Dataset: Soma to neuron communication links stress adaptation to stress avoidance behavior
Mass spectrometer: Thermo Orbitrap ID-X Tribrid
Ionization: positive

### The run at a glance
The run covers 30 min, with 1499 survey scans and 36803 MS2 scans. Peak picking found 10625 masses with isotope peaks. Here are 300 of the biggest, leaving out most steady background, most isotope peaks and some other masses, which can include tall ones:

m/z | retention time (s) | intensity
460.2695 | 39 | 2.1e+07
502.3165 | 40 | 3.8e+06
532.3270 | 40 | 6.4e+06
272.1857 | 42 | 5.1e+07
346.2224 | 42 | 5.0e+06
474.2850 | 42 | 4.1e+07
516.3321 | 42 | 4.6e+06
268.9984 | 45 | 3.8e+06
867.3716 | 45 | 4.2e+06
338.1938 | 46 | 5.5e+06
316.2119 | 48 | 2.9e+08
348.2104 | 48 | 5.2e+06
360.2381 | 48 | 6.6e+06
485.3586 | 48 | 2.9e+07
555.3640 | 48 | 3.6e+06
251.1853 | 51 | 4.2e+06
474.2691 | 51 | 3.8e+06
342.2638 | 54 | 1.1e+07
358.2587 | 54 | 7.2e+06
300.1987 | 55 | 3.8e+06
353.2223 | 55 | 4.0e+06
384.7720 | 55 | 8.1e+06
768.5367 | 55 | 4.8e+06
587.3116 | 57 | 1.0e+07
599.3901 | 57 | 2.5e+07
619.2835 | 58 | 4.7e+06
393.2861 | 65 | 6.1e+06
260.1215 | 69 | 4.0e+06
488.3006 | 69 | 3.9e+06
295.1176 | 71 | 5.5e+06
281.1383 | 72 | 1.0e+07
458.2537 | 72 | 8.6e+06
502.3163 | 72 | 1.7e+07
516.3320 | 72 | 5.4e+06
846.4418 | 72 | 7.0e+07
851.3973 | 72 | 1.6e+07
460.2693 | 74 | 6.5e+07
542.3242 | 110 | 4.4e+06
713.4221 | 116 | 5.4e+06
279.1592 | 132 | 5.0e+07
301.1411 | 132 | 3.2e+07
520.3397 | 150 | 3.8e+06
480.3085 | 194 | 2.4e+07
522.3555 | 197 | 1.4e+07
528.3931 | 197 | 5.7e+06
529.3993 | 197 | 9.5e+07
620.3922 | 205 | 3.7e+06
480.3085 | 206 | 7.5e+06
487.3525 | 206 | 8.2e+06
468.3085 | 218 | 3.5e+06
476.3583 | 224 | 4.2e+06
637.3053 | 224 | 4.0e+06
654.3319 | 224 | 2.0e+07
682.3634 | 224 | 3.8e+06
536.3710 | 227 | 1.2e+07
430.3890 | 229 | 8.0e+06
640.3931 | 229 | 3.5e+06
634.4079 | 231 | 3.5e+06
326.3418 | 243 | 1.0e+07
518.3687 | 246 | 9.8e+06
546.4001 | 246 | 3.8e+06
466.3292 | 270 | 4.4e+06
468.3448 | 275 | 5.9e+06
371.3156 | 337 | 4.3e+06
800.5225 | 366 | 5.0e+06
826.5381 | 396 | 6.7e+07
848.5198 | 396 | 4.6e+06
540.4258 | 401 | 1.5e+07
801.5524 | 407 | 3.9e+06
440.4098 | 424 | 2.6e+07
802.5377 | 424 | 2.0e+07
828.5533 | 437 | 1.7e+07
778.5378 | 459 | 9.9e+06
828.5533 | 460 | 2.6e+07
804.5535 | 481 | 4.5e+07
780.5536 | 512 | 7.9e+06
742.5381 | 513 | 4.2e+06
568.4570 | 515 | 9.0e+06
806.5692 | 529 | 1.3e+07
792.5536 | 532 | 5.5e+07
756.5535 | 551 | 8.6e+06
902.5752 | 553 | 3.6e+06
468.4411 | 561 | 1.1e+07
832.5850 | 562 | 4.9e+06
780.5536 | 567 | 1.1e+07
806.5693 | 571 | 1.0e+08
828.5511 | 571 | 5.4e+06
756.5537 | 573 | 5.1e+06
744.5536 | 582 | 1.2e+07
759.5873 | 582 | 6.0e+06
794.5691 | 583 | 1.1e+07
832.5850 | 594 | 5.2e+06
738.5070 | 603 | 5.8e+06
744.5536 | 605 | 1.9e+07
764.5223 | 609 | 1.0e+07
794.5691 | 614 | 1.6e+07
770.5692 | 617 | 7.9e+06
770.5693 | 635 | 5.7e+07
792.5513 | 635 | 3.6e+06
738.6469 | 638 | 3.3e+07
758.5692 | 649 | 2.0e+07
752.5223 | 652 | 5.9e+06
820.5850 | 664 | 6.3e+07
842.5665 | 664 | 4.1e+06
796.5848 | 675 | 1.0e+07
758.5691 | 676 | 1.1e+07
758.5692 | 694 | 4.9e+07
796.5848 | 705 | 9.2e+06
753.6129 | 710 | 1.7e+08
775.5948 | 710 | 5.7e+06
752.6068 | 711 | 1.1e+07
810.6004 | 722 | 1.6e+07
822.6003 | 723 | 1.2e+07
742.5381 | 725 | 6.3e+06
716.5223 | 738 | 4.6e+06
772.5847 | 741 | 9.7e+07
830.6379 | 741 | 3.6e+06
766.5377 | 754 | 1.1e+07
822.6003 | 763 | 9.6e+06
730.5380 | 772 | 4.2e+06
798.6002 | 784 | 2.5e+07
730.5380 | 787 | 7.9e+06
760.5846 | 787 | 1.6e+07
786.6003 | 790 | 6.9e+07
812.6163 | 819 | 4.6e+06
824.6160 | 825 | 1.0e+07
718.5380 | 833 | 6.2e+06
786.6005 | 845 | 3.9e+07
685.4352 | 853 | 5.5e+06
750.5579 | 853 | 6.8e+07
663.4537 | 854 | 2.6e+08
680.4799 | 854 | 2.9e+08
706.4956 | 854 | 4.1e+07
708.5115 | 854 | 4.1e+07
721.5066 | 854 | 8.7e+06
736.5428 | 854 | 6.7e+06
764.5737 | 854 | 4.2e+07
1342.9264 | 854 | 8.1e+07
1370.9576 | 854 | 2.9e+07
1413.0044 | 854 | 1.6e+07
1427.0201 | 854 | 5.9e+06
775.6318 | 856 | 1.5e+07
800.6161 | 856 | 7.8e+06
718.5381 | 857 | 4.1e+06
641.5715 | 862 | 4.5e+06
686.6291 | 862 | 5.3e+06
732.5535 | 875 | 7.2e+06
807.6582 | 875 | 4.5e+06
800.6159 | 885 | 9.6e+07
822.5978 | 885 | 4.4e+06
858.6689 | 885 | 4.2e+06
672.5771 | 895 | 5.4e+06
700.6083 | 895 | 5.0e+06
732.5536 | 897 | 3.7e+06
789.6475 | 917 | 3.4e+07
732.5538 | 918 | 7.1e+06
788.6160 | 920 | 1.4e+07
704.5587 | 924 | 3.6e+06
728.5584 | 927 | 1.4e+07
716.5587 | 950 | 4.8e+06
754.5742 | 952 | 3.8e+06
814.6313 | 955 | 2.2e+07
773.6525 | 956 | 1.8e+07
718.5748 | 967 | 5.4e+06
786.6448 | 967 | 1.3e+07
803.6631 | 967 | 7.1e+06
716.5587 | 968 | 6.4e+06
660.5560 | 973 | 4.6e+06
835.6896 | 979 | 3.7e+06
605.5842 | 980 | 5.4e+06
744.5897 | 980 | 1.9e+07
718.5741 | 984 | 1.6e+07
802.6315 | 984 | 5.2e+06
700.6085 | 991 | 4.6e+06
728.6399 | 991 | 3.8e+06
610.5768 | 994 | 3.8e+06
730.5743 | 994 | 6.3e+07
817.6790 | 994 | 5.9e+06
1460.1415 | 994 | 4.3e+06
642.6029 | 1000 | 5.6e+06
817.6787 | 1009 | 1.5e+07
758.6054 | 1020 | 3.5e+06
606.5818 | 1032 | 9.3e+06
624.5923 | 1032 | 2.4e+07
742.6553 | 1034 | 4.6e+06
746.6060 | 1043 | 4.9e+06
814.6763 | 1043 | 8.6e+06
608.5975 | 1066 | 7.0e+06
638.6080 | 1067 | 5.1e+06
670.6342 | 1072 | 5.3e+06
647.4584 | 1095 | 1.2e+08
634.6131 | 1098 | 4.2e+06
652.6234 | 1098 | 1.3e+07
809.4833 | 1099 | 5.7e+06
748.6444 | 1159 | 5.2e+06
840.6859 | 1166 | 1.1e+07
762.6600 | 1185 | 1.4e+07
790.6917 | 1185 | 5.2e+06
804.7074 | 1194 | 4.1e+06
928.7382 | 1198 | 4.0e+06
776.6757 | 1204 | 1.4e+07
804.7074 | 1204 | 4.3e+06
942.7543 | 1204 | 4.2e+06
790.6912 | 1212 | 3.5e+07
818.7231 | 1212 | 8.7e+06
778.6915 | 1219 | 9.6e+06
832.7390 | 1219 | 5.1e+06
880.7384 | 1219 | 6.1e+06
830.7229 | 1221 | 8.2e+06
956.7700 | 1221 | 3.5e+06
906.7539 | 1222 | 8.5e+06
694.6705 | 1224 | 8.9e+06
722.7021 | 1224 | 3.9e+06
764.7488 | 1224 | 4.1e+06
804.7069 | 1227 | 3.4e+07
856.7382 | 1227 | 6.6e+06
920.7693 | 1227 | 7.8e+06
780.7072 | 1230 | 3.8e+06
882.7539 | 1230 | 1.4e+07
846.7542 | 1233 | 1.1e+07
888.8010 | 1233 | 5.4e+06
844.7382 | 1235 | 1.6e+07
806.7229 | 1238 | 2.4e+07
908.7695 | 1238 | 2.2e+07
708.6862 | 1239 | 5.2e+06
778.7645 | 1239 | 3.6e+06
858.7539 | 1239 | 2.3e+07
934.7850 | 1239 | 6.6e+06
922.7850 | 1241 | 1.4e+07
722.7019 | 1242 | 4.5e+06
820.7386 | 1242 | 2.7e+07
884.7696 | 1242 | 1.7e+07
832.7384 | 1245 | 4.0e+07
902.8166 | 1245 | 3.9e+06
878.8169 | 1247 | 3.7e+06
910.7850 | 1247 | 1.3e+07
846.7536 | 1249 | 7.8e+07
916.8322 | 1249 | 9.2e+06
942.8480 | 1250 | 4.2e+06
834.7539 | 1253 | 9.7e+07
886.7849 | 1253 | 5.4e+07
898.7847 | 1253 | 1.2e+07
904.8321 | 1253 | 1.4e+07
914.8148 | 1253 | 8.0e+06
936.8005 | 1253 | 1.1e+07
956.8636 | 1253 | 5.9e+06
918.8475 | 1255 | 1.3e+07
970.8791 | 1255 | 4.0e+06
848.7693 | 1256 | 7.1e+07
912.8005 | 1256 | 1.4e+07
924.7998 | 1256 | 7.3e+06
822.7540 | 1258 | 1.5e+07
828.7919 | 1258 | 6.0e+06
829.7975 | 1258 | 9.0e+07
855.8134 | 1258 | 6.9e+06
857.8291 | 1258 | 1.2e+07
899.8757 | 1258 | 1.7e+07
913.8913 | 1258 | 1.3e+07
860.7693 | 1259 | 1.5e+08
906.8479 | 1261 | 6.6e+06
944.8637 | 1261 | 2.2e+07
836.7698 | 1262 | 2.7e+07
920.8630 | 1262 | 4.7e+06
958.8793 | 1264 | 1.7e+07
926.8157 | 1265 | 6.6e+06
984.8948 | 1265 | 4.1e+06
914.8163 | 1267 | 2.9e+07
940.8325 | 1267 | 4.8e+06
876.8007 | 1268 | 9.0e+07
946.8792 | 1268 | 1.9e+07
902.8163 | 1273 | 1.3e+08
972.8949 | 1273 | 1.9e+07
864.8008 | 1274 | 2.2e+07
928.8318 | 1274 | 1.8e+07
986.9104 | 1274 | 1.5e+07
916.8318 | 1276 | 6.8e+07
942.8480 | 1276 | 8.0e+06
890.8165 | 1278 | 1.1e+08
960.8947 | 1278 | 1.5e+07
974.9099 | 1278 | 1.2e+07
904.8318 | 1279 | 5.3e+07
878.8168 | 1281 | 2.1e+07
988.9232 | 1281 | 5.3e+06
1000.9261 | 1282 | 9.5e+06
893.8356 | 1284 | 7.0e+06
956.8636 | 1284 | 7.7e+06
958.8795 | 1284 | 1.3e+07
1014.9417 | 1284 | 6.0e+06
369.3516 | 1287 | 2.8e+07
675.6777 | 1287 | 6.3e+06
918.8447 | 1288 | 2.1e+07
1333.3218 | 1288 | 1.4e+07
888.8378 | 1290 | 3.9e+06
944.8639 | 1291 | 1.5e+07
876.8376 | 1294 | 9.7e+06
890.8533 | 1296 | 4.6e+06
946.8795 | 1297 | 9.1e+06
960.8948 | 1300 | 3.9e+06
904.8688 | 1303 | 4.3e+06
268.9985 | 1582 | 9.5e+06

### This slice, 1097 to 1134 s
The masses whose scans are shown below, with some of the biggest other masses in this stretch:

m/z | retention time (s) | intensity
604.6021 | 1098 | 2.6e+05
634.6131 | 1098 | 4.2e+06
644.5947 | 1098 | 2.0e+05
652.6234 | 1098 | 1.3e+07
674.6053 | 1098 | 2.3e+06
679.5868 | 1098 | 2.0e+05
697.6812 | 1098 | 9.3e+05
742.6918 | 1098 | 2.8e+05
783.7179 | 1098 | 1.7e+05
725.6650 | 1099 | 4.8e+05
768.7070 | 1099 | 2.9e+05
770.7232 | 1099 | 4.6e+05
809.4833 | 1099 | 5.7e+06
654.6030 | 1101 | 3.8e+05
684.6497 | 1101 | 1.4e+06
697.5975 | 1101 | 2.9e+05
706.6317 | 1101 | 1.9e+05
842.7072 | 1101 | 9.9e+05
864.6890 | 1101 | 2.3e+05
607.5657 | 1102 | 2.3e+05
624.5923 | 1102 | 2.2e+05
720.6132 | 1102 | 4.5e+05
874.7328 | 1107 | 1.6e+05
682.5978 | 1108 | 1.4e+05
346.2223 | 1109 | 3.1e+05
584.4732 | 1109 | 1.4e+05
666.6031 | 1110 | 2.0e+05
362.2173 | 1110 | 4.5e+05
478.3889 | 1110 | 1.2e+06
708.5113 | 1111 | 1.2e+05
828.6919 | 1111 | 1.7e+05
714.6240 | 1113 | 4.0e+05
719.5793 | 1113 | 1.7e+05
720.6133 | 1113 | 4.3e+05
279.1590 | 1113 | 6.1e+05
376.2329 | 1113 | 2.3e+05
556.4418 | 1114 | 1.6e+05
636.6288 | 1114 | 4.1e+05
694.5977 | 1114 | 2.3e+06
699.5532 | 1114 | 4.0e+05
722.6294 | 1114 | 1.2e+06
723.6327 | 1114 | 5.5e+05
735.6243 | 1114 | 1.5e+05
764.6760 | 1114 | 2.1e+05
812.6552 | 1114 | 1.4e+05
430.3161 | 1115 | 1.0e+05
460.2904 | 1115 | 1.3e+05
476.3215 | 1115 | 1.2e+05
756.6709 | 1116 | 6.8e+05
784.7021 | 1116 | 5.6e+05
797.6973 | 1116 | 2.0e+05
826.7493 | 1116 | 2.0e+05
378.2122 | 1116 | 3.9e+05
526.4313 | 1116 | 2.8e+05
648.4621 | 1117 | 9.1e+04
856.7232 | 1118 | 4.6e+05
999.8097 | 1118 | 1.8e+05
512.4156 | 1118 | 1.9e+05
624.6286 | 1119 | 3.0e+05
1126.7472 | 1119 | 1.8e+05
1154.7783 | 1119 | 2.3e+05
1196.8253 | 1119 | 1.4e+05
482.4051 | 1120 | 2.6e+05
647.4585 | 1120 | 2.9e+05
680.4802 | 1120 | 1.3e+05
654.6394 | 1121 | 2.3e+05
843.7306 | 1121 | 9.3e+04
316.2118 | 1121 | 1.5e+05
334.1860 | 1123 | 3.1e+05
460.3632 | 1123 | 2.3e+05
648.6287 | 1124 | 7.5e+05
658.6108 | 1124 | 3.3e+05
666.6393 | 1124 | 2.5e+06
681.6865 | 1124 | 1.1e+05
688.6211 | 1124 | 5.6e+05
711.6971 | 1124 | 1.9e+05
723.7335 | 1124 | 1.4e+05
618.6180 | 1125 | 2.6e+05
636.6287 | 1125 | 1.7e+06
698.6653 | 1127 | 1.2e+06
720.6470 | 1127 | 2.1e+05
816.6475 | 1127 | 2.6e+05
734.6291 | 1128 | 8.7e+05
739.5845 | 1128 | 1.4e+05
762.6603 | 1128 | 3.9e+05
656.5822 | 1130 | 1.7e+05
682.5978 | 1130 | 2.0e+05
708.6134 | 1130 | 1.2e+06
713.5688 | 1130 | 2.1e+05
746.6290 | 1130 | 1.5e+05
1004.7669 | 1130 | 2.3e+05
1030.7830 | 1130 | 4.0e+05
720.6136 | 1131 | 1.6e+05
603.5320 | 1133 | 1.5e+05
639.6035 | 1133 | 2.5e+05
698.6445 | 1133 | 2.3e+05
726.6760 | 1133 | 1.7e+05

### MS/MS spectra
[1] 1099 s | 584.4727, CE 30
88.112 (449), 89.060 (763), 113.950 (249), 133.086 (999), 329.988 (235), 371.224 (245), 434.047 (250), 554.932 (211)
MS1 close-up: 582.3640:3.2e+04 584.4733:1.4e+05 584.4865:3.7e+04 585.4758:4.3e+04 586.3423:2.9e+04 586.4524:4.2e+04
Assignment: Composition C30H66NO9+; not identified further. Likely class: Organooxygen compounds.
Peak assignments: 133.086 = C6H13O3+; 89.060 = C4H9O2+

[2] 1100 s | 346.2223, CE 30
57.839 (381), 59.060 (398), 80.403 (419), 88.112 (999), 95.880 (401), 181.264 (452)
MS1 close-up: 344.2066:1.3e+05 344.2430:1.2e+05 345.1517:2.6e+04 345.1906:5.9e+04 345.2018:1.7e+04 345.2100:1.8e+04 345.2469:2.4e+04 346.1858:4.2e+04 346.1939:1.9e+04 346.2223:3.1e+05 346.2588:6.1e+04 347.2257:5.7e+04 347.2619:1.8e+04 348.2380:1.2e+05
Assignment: Tentative composition C17H32NO6+. This scan alone may not settle the call. Some main peaks are unassigned, so the spectrum may be mixed.

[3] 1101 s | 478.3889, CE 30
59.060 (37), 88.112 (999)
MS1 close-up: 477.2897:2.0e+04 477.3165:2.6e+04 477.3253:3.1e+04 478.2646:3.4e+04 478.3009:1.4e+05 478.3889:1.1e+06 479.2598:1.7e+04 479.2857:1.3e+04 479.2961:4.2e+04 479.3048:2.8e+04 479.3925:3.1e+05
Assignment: Tentative composition C29H52NO4+. Likely class: Steroids and steroid derivatives.
Peak assignments: 88.112 = C5H14N+

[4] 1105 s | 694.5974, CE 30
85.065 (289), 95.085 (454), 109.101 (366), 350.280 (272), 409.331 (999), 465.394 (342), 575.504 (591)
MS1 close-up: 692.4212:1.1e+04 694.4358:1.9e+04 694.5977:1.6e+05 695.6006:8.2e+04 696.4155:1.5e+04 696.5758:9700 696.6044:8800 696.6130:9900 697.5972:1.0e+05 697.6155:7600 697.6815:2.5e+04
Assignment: Composition C42H80NO6+; not identified further. Likely class: Glycerolipids.
Peak assignments: 575.504 = C40H65NO+•; 465.394 = C29H53O4+; 409.331 = C25H45O4+; 350.280 = C22H38O3+•; 109.101 = C8H13+; 95.085 = C7H11+; 85.065 = C5H9O+

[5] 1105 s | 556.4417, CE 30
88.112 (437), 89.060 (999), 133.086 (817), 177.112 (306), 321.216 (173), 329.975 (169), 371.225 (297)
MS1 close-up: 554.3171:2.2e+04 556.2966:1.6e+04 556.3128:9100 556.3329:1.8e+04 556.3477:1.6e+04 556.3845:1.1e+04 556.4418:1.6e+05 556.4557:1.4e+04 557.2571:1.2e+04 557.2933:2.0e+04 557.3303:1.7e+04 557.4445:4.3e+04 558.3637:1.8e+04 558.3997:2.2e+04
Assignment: Composition C28H62NO9+; not identified further. Likely class: Organooxygen compounds.
Peak assignments: 177.112 = C8H17O4+; 133.086 = C6H13O3+; 89.060 = C4H9O2+

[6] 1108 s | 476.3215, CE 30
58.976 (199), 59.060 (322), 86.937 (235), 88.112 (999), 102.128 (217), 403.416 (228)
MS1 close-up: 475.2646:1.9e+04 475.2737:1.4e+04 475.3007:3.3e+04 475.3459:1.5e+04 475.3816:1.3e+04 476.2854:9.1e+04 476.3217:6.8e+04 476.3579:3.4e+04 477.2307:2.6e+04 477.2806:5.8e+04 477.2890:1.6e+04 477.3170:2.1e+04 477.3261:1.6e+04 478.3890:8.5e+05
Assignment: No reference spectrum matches. Formula: undetermined. Low-mass fragments fit 102.128 C6H16N+, 88.112 C5H14N+, 59.060 C2H7N2+. The spectrum may be mixed.

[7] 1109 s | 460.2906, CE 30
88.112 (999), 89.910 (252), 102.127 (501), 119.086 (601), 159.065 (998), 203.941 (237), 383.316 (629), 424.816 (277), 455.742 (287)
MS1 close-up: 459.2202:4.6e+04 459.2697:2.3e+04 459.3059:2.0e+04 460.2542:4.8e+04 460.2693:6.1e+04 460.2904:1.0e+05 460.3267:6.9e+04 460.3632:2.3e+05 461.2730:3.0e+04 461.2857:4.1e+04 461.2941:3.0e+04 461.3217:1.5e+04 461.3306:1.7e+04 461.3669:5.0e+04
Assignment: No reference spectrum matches. Formula: undetermined. Low-mass fragments fit 159.065 C7H11O4+, 119.086 C9H11+, 102.127 C6H16N+, 88.112 C5H14N+. The spectrum may be mixed.

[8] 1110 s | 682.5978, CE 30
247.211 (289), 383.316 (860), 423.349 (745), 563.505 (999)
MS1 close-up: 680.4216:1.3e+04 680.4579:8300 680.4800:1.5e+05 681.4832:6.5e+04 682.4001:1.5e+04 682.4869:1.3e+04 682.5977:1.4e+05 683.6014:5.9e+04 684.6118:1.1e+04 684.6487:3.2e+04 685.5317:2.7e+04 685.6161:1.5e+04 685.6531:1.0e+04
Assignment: Composition C41H80NO6+; not identified further. Likely class: Glycerolipids.
Peak assignments: 563.505 = C39H65NO+•; 383.316 = C23H43O4+

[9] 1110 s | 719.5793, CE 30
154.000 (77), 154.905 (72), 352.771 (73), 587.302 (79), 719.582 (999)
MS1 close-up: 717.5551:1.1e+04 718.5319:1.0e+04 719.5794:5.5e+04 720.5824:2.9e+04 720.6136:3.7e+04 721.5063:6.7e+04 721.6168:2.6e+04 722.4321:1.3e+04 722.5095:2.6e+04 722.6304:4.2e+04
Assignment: Composition C42H80NaO7+; not identified further. This ion alone may not settle the call.

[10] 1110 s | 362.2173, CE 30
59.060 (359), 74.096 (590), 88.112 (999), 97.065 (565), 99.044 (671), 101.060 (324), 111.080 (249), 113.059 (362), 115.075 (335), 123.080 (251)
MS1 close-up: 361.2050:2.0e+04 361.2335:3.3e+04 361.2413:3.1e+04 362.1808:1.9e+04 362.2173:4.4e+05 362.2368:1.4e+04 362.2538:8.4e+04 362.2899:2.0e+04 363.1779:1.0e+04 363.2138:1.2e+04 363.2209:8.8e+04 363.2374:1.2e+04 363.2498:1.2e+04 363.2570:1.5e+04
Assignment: Tentative composition C17H32NO7+.
Peak assignments: 123.080 = C8H11O+; 115.075 = C6H11O2+; 113.059 = C6H9O2+; 111.080 = C7H11O+; 101.060 = C5H9O2+; 99.044 = C5H7O2+; 97.065 = C6H9O+

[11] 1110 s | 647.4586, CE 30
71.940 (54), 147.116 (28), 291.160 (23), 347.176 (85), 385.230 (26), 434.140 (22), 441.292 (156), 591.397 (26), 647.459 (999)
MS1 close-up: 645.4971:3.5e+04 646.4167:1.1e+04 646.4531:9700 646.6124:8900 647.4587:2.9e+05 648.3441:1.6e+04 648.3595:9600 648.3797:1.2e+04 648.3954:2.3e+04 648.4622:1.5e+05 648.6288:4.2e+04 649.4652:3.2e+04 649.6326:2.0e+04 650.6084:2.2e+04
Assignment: [M+H]+ of C42H63O3P; best candidate, uncertain: Irgafos 168, CC(C)(C)c1ccc(OP(Oc2ccc(C(C)(C)C)cc2C(C)(C)C)Oc2ccc(C(C)(C)C)cc2C(C)(C)C)c(C(C)(C)C)c1. Likely class: Benzene and substituted derivatives.
Peak assignments: 647.459 = C42H64O3P+ (precursor); 591.397 = C38H56O3P+ (C4H8 lost); 347.176 = C20H28O3P+; 147.116 = C11H15+
Ranked candidates for C42H63O3P [M+H]+: Irgafos 168, CC(C)(C)c1ccc(OP(Oc2ccc(C(C)(C)C)cc2C(C)(C)C)Oc2ccc(C(C)(C)C)cc2C(C)(C)C)c(C(C)(C)C)c1: 0.57; tris(3,5-ditert-butylphenyl) phosphite, CC(C)(C)c1cc(OP(Oc2cc(C(C)(C)C)cc(C(C)(C)C)c2)Oc2cc(C(C)(C)C)cc(C(C)(C)C)c2)cc(C(C)(C)C)c1: 0.04; other: 0.39

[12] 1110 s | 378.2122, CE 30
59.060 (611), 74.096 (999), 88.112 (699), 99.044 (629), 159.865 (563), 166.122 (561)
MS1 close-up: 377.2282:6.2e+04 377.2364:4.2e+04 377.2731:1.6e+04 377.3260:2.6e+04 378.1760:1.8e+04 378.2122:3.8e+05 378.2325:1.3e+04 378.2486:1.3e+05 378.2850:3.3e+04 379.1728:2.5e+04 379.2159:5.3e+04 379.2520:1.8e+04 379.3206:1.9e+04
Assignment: Composition C17H32NO8+; not identified further. This scan alone may not settle the call.
Peak assignments: 166.122 = C10H16NO+; 99.044 = C5H7O2+

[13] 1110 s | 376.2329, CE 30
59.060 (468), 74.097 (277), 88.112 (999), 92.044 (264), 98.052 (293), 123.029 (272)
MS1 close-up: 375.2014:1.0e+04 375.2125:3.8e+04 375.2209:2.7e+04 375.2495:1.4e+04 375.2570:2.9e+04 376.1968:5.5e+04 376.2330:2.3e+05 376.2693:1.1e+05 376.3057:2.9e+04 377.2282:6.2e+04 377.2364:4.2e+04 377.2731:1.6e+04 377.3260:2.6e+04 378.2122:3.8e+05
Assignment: Tentative composition C18H34NO7+. This scan alone may not settle the call.
Peak assignments: 123.029 = C3H7O5+; 88.112 = C5H14N+; 74.097 = C4H12N+

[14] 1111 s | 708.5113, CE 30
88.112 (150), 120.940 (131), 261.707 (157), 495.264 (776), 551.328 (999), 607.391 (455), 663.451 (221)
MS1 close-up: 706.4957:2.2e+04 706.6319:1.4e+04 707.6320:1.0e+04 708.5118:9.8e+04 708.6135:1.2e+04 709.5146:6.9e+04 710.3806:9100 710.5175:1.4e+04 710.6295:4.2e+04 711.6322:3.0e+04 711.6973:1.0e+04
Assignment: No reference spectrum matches. Candidate ion formulas, none certain: C44H71NO4P+, score 0.25. Losses from the precursor: C2H7N to 663.451. Low-mass fragments fit 88.112 C5H14N+.

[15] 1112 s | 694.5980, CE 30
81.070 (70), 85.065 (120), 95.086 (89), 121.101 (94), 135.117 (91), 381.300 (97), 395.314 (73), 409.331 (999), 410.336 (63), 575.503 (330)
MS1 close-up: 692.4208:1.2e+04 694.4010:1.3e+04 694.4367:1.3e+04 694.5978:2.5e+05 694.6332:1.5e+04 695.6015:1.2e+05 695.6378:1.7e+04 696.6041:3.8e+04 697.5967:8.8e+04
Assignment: Likely formula C42H76O6 ([M+NH4]+, ion C42H80NO6+).
Peak assignments: 575.503 = C37H67O4+; 409.331 = C25H45O4+; 381.300 = C23H41O4+; 135.117 = C10H15+; 121.101 = C9H13+; 95.086 = C7H11+; 85.065 = C5H9O+; 81.070 = C6H9+

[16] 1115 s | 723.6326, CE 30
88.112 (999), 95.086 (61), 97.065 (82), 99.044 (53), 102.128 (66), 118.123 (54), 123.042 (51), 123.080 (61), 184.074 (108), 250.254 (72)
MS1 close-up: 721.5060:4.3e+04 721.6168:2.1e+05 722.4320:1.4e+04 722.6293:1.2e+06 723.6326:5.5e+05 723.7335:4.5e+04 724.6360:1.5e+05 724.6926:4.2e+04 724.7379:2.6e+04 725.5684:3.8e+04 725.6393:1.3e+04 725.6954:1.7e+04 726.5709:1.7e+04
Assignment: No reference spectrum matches. Formula: undetermined. Low-mass fragments fit 123.080 C8H11O+, 118.123 C6H16NO+, 102.128 C6H16N+, 99.044 C5H7O2+, 97.065 C6H9O+, 95.086 C7H11+, 88.112 C5H14N+.

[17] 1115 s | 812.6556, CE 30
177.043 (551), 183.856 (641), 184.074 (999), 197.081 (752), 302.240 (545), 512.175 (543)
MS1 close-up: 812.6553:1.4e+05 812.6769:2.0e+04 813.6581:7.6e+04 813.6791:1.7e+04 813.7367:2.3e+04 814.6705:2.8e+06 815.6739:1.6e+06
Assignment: Level 4: C47H91NO7P+.
Peak assignments: 197.081 = C10H13O4+; 184.074 = C5H15NO4P+; 177.043 = C9H7NO3+•

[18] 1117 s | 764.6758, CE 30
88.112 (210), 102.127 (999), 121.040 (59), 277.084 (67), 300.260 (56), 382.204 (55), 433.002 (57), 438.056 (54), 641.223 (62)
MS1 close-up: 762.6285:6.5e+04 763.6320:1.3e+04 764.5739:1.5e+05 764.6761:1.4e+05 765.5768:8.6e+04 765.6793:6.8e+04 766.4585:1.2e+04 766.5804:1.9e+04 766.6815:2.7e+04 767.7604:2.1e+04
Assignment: Tentative composition C47H90NO6+. The spectrum may be mixed.

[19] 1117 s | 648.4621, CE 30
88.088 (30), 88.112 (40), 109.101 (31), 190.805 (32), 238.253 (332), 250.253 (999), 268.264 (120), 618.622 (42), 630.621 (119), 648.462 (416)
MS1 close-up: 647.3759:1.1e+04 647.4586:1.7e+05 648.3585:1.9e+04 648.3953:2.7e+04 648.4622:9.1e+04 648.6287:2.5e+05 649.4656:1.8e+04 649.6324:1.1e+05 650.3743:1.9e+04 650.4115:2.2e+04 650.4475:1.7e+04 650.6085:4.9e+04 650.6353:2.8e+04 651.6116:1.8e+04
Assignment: Composition C42H64O3P+; not identified further. The selected precursor is its M+1 isotope peak. The spectrum may be mixed.

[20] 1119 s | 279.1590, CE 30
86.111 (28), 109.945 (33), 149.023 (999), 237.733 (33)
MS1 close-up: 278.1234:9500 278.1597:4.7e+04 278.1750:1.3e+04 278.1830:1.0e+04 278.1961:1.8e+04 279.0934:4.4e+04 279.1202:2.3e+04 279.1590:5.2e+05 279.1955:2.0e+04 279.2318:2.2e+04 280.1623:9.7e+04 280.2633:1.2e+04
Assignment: Composition C16H23O4+; not identified further. Likely class: Benzene and substituted derivatives.
Peak assignments: 149.023 = C8H5O3+
Ranked candidates for C16H22O4 [M+H]+: Diisobutyl phthalate, CC(C)COC(=O)c1ccccc1C(=O)OCC(C)C: 0.26; Dibutyl phthalate, CCCCOC(=O)c1ccccc1C(=O)OCCCC: 0.06; Octyl hydrogen phthalate, CCCCCCCCOC(=O)c1ccccc1C(=O)O: 0.05; other: 0.63

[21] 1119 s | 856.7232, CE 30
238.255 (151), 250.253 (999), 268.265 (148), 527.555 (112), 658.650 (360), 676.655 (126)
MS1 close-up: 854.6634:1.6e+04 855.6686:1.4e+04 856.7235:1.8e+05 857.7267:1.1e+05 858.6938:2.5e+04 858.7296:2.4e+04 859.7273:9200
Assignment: Lipid HexCer 44:1;O3 (C50H97NO9, [M+H]+); chains and positions are not fixed.
Peak assignments: 658.650 = C44H84NO2+; 527.555 = C38H71+; 250.253 = C17H32N+

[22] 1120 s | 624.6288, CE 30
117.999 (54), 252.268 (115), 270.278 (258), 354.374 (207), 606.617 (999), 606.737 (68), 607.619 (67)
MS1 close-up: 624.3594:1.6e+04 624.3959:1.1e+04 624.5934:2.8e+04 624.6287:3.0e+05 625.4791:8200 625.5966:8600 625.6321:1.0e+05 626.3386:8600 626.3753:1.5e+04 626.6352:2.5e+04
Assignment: Likely formula C40H81NO3 ([M+H]+, ion C40H82NO3+). Likely class: Sphingolipids.
Peak assignments: 606.617 = C40H80NO2+ (H2O lost); 270.278 = C17H36NO+; 252.268 = C17H34N+

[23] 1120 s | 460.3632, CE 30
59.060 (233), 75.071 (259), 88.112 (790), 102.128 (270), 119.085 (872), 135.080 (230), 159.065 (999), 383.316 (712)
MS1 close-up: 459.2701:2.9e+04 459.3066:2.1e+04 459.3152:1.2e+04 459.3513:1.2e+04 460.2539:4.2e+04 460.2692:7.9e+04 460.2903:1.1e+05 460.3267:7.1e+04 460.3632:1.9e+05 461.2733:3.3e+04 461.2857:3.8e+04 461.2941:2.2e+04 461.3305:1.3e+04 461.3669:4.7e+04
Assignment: Composition C25H50NO6+; not identified further.
Peak assignments: 383.316 = C23H43O4+ (C2H7NO2 lost); 159.065 = C7H11O4+; 135.080 = C9H11O+; 119.085 = C9H11+

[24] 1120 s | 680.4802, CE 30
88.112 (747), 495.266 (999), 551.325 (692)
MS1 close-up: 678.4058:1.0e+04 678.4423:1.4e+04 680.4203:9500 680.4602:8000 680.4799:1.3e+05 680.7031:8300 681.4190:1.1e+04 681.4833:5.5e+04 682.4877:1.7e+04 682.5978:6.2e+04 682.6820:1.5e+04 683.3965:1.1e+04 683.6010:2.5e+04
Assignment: Composition C42H67NO4P+; not identified further. This ion alone may not settle the call.
Peak assignments: 495.266 = C30H40O4P+

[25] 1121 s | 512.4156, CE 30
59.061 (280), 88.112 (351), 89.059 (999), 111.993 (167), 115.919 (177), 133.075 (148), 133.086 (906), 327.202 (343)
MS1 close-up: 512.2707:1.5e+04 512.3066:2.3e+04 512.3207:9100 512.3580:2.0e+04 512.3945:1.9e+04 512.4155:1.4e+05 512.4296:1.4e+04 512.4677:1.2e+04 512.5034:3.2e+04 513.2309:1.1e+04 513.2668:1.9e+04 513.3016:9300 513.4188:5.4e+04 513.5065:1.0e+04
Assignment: Composition C26H58NO8+; not identified further.
Peak assignments: 133.086 = C6H13O3+; 89.059 = C4H9O2+

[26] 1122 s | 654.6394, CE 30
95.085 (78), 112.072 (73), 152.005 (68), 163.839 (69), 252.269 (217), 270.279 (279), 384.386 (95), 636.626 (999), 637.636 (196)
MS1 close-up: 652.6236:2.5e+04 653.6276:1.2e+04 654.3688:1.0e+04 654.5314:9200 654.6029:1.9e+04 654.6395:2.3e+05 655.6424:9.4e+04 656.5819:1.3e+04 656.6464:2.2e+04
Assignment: Likely formula C41H83NO4 ([M+H]+, ion C41H84NO4+). Likely class: Sphingolipids.
Peak assignments: 636.626 = C41H82NO3+ (H2O lost); 270.279 = C17H36NO+; 95.085 = C7H11+

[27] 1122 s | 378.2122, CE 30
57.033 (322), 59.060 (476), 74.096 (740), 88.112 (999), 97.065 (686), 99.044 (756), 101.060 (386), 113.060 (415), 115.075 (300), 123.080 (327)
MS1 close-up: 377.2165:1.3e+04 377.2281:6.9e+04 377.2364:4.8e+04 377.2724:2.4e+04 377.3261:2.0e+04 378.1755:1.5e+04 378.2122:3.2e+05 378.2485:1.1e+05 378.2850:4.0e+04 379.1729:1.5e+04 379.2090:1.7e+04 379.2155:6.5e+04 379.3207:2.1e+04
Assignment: Composition C17H32NO8+; not identified further.
Peak assignments: 123.080 = C8H11O+; 115.075 = C6H11O2+; 113.060 = C6H9O2+; 101.060 = C5H9O2+; 99.044 = C5H7O2+; 97.065 = C6H9O+; 57.033 = C3H5O+

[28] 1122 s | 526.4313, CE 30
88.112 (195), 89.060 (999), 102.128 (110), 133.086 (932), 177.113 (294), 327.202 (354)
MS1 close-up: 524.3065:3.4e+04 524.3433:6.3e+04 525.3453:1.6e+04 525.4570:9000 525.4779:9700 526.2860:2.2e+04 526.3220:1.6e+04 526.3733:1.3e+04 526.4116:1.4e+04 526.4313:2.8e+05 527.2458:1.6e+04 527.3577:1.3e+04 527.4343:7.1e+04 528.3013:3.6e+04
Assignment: Likely formula C27H56O8 ([M+NH4]+, ion C27H60NO8+). Likely class: Organooxygen compounds.
Peak assignments: 327.202 = C14H31O8+
Ranked candidates for C27H56O8 [M+NH4]+: CCCCCCCCCCCCCOCCOCCOCCOCCOCCOCCOCCO: 0.19; CCCCCCCCCCCC(C)OCCOCCOCCOCCOCCOCCOCCO (in silico): 0.10; other: 0.71

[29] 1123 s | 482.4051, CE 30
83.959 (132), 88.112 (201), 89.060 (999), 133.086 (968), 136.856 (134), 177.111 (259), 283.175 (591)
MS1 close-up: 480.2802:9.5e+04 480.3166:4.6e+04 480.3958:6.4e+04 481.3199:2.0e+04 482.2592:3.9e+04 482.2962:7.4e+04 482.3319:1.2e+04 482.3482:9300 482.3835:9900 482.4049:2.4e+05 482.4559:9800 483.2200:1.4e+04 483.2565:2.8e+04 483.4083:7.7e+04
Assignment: Composition C25H56NO7+; not identified further. Likely class: Organooxygen compounds.
Peak assignments: 283.175 = C12H27O7+

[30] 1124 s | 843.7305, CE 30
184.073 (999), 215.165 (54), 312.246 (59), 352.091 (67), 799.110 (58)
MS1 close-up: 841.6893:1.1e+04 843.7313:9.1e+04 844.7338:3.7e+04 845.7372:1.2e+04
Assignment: [M+H]+ of SM 44:1;O2, C49H99N2O6P (rule-based lipid annotation). Only the total of carbons and double bonds is known.
Peak assignments: 184.073 = C5H15NO4P+

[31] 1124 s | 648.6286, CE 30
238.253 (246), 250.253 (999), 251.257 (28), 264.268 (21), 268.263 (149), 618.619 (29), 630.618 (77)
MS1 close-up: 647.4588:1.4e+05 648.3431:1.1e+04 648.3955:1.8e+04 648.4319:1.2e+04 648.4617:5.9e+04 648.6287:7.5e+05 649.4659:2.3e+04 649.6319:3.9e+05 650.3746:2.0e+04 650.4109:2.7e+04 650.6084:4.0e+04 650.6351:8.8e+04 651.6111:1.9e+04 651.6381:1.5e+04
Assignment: Likely formula C42H81NO3 ([M+H]+, ion C42H82NO3+). Likely class: Sphingolipids.
Peak assignments: 630.618 = C42H80NO2+ (H2O lost); 268.263 = C17H34NO+; 250.253 = C17H32N+; 238.253 = C16H32N+

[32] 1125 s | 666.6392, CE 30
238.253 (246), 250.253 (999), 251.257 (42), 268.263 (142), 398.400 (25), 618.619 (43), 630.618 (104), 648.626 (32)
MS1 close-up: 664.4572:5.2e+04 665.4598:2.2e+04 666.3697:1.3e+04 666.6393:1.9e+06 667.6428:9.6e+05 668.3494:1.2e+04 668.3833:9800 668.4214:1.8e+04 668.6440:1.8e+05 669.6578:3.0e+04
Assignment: Probably Cer 42:1;O3, C42H83NO4, as [M+H]+.
Peak assignments: 630.618 = C42H80NO2+ (2 H2O lost); 268.263 = C17H34NO+; 250.253 = C17H32N+; 238.253 = C16H32N+

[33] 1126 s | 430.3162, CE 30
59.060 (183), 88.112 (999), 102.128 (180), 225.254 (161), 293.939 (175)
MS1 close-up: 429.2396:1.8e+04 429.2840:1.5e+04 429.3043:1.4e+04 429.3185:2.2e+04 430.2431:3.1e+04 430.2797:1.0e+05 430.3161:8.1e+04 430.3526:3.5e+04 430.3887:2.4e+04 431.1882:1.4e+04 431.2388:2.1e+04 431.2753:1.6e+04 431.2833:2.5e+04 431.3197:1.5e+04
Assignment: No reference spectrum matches. Formula: undetermined. Low-mass fragments fit 102.128 C6H16N+, 88.112 C5H14N+, 59.060 C2H7N2+. The spectrum may be mixed.

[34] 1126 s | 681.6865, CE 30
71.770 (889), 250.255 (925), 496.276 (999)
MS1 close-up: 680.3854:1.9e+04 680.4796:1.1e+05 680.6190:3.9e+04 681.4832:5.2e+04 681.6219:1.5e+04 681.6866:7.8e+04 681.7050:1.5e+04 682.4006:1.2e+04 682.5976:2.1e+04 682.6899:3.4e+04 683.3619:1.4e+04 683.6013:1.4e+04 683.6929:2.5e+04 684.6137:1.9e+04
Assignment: Composition C43H89N2O3+; not identified further. This scan alone may not settle the call. The spectrum may be mixed.

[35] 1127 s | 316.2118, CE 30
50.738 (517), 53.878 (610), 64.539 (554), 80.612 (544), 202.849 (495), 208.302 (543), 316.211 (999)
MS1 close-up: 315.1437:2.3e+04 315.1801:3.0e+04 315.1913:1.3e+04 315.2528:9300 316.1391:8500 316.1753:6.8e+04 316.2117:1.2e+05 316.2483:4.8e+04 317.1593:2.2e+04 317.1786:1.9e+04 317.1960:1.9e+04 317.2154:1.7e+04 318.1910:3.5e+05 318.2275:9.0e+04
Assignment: Tentative composition C16H30NO5+. This scan alone may not settle the call. Some main peaks are unassigned, so the spectrum may be mixed. The spectrum may be mixed.

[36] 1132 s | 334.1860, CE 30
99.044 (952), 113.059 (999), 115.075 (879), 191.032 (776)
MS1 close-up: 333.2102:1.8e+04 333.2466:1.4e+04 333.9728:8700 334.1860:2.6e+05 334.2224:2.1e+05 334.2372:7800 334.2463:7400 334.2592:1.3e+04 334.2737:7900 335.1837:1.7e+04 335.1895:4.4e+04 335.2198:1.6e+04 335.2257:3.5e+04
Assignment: Tentative composition C15H28NO7+. The spectrum may be mixed.
Peak assignments: 115.075 = C6H11O2+; 113.059 = C6H9O2+; 99.044 = C5H7O2+

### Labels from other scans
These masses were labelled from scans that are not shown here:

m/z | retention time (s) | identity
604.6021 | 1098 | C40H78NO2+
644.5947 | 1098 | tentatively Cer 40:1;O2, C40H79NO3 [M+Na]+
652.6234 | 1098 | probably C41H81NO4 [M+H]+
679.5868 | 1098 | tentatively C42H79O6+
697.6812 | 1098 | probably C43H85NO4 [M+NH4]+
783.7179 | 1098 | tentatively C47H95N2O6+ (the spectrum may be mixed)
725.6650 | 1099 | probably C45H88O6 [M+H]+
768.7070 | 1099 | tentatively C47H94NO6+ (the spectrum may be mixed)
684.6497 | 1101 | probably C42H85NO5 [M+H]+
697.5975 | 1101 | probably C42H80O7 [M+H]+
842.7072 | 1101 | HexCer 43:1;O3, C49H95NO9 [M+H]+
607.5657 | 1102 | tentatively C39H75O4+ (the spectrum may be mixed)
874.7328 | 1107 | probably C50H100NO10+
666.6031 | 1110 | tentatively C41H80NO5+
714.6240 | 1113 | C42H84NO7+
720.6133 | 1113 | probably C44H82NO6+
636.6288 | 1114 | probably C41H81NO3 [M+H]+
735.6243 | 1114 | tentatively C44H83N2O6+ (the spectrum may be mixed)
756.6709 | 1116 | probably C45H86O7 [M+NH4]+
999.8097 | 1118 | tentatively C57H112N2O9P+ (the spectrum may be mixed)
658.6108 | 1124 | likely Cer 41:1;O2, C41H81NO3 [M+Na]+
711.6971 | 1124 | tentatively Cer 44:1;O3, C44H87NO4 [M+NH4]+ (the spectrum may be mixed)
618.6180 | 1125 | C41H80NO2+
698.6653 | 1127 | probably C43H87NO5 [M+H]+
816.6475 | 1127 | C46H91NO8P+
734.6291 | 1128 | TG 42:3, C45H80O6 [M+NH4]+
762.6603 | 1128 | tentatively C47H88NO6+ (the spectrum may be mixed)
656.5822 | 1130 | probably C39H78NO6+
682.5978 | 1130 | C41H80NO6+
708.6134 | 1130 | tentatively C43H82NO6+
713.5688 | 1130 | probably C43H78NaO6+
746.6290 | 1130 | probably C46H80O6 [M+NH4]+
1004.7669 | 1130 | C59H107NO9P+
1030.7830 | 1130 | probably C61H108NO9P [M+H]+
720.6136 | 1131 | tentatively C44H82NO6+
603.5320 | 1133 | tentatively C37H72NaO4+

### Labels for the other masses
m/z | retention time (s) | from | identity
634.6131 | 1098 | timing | probably [M+H-H2O]+ of the molecule that gives 652.6234 (C41H81NO4)
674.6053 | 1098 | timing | probably [M+Na]+ of the molecule that gives 652.6234 (C41H81NO4)
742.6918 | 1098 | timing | probably [M+NH4]+ of the molecule that gives 725.6650 (C45H88O6)
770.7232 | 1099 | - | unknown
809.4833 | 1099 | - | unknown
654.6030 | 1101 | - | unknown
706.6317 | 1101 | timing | probably [M+Na]+ of the molecule that gives 684.6497 (C42H85NO5)
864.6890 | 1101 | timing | probably [M+Na]+ of the molecule that gives 842.7072 (HexCer 43:1;O3)
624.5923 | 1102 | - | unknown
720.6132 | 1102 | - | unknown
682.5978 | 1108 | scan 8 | C41H80NO6+
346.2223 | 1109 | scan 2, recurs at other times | tentatively C17H32NO6+ (the spectrum may be mixed) (perhaps background, or a peak's tail)
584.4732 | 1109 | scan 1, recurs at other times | C30H66NO9+ (perhaps background, or a peak's tail)
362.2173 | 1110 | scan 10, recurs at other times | tentatively C17H32NO7+ (perhaps background, or a peak's tail)
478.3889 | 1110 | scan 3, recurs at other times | tentatively C29H52NO4+ (perhaps background, or a peak's tail)
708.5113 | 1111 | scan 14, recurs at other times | unknown (perhaps background, or a peak's tail)
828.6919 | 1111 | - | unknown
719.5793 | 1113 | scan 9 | probably C42H80NaO7+
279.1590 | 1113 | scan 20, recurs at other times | C16H23O4+ (perhaps background, or a peak's tail)
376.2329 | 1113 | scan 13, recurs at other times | tentatively C18H34NO7+ (perhaps background, or a peak's tail)
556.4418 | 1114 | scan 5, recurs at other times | C28H62NO9+ (perhaps background, or a peak's tail)
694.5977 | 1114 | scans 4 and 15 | probably C42H76O6 [M+NH4]+
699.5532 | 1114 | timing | probably [M+Na]+ of the molecule that gives 694.5977 (C42H76O6)
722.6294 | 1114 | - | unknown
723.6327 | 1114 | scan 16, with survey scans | probably an isotope peak of 722.6294
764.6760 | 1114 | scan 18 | tentatively C47H90NO6+ (the spectrum may be mixed)
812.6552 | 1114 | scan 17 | C47H91NO7P+
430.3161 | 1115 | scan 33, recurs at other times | unknown (perhaps background, or a peak's tail)
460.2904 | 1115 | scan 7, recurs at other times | unknown (perhaps background, or a peak's tail)
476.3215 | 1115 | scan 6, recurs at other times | unknown (perhaps background, or a peak's tail)
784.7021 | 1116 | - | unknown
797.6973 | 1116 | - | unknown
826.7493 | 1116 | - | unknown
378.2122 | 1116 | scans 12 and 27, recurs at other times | probably C17H32NO8+ (perhaps background, or a peak's tail)
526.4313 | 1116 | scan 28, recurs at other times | probably C27H56O8 [M+NH4]+ (perhaps background, or a peak's tail)
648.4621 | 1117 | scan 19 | perhaps an isotope peak of C42H64O3P+
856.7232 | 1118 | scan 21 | HexCer 44:1;O3, C50H97NO9 [M+H]+
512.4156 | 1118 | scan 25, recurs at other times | C26H58NO8+ (perhaps background, or a peak's tail)
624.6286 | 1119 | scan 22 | probably C40H81NO3 [M+H]+
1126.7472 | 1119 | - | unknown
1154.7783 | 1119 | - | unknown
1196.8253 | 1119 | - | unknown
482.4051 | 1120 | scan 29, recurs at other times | C25H56NO7+ (perhaps background, or a peak's tail)
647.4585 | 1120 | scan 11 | tentatively Irgafos 168, C42H63O3P [M+H]+, usually a lab contaminant
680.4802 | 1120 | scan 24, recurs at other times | probably C42H67NO4P+ (perhaps background, or a peak's tail)
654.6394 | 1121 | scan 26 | probably C41H83NO4 [M+H]+
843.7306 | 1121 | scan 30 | SM 44:1;O2, C49H99N2O6P [M+H]+
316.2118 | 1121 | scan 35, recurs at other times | tentatively C16H30NO5+ (the spectrum may be mixed) (perhaps background, or a peak's tail)
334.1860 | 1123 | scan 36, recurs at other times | tentatively C15H28NO7+ (the spectrum may be mixed) (perhaps background, or a peak's tail)
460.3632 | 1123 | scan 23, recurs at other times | C25H50NO6+ (perhaps background, or a peak's tail)
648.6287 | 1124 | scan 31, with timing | probably [M+H-H2O]+ of the molecule that gives 666.6393 (likely Cer 42:1;O3)
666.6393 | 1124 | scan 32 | likely Cer 42:1;O3, C42H83NO4 [M+H]+
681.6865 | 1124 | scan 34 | probably C43H89N2O3+ (the spectrum may be mixed)
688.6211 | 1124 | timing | probably [M+Na]+ of the molecule that gives 666.6393 (likely Cer 42:1;O3)
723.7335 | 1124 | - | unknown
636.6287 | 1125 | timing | probably [M+H]+ of the molecule that gives 658.6108 (likely Cer 41:1;O2)
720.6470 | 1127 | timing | probably [M+Na]+ of the molecule that gives 698.6653 (C43H87NO5)
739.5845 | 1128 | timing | probably [M+Na]+ of the molecule that gives 734.6291 (TG 42:3)
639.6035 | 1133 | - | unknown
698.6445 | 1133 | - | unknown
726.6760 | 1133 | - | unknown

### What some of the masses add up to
- At 1098 s, 3 masses probably come from one molecule, C41H81NO4: 652.6234 [M+H]+, 674.6053 [M+Na]+ and 634.6131 [M+H-H2O]+.
- At 1099 s, 2 masses probably come from one molecule, C45H88O6: 725.6650 [M+H]+ and 742.6918 [M+NH4]+.
- At 1101 s, 2 masses probably come from one molecule, HexCer 43:1;O3 (C49H95NO9): 842.7072 [M+H]+ and 864.6890 [M+Na]+.
- At 1101 s, 2 masses probably come from one molecule, C42H85NO5: 684.6497 [M+H]+ and 706.6317 [M+Na]+.
- At 1114 s, 2 masses probably come from one molecule, C42H76O6: 694.5977 [M+NH4]+ and 699.5532 [M+Na]+.
- At 1124 s, 3 masses probably come from one molecule, likely Cer 42:1;O3 (C42H83NO4): 666.6393 [M+H]+, 688.6211 [M+Na]+ and 648.6287 [M+H-H2O]+.
- At 1124 s, 2 masses probably come from one molecule, likely Cer 41:1;O2 (C41H81NO3): 658.6108 [M+Na]+ and 636.6287 [M+H]+.
- At 1127 s, 2 masses probably come from one molecule, C43H87NO5: 698.6653 [M+H]+ and 720.6470 [M+Na]+.
- At 1128 s, 2 masses probably come from one molecule, TG 42:3 (C45H80O6): 734.6291 [M+NH4]+ and 739.5845 [M+Na]+.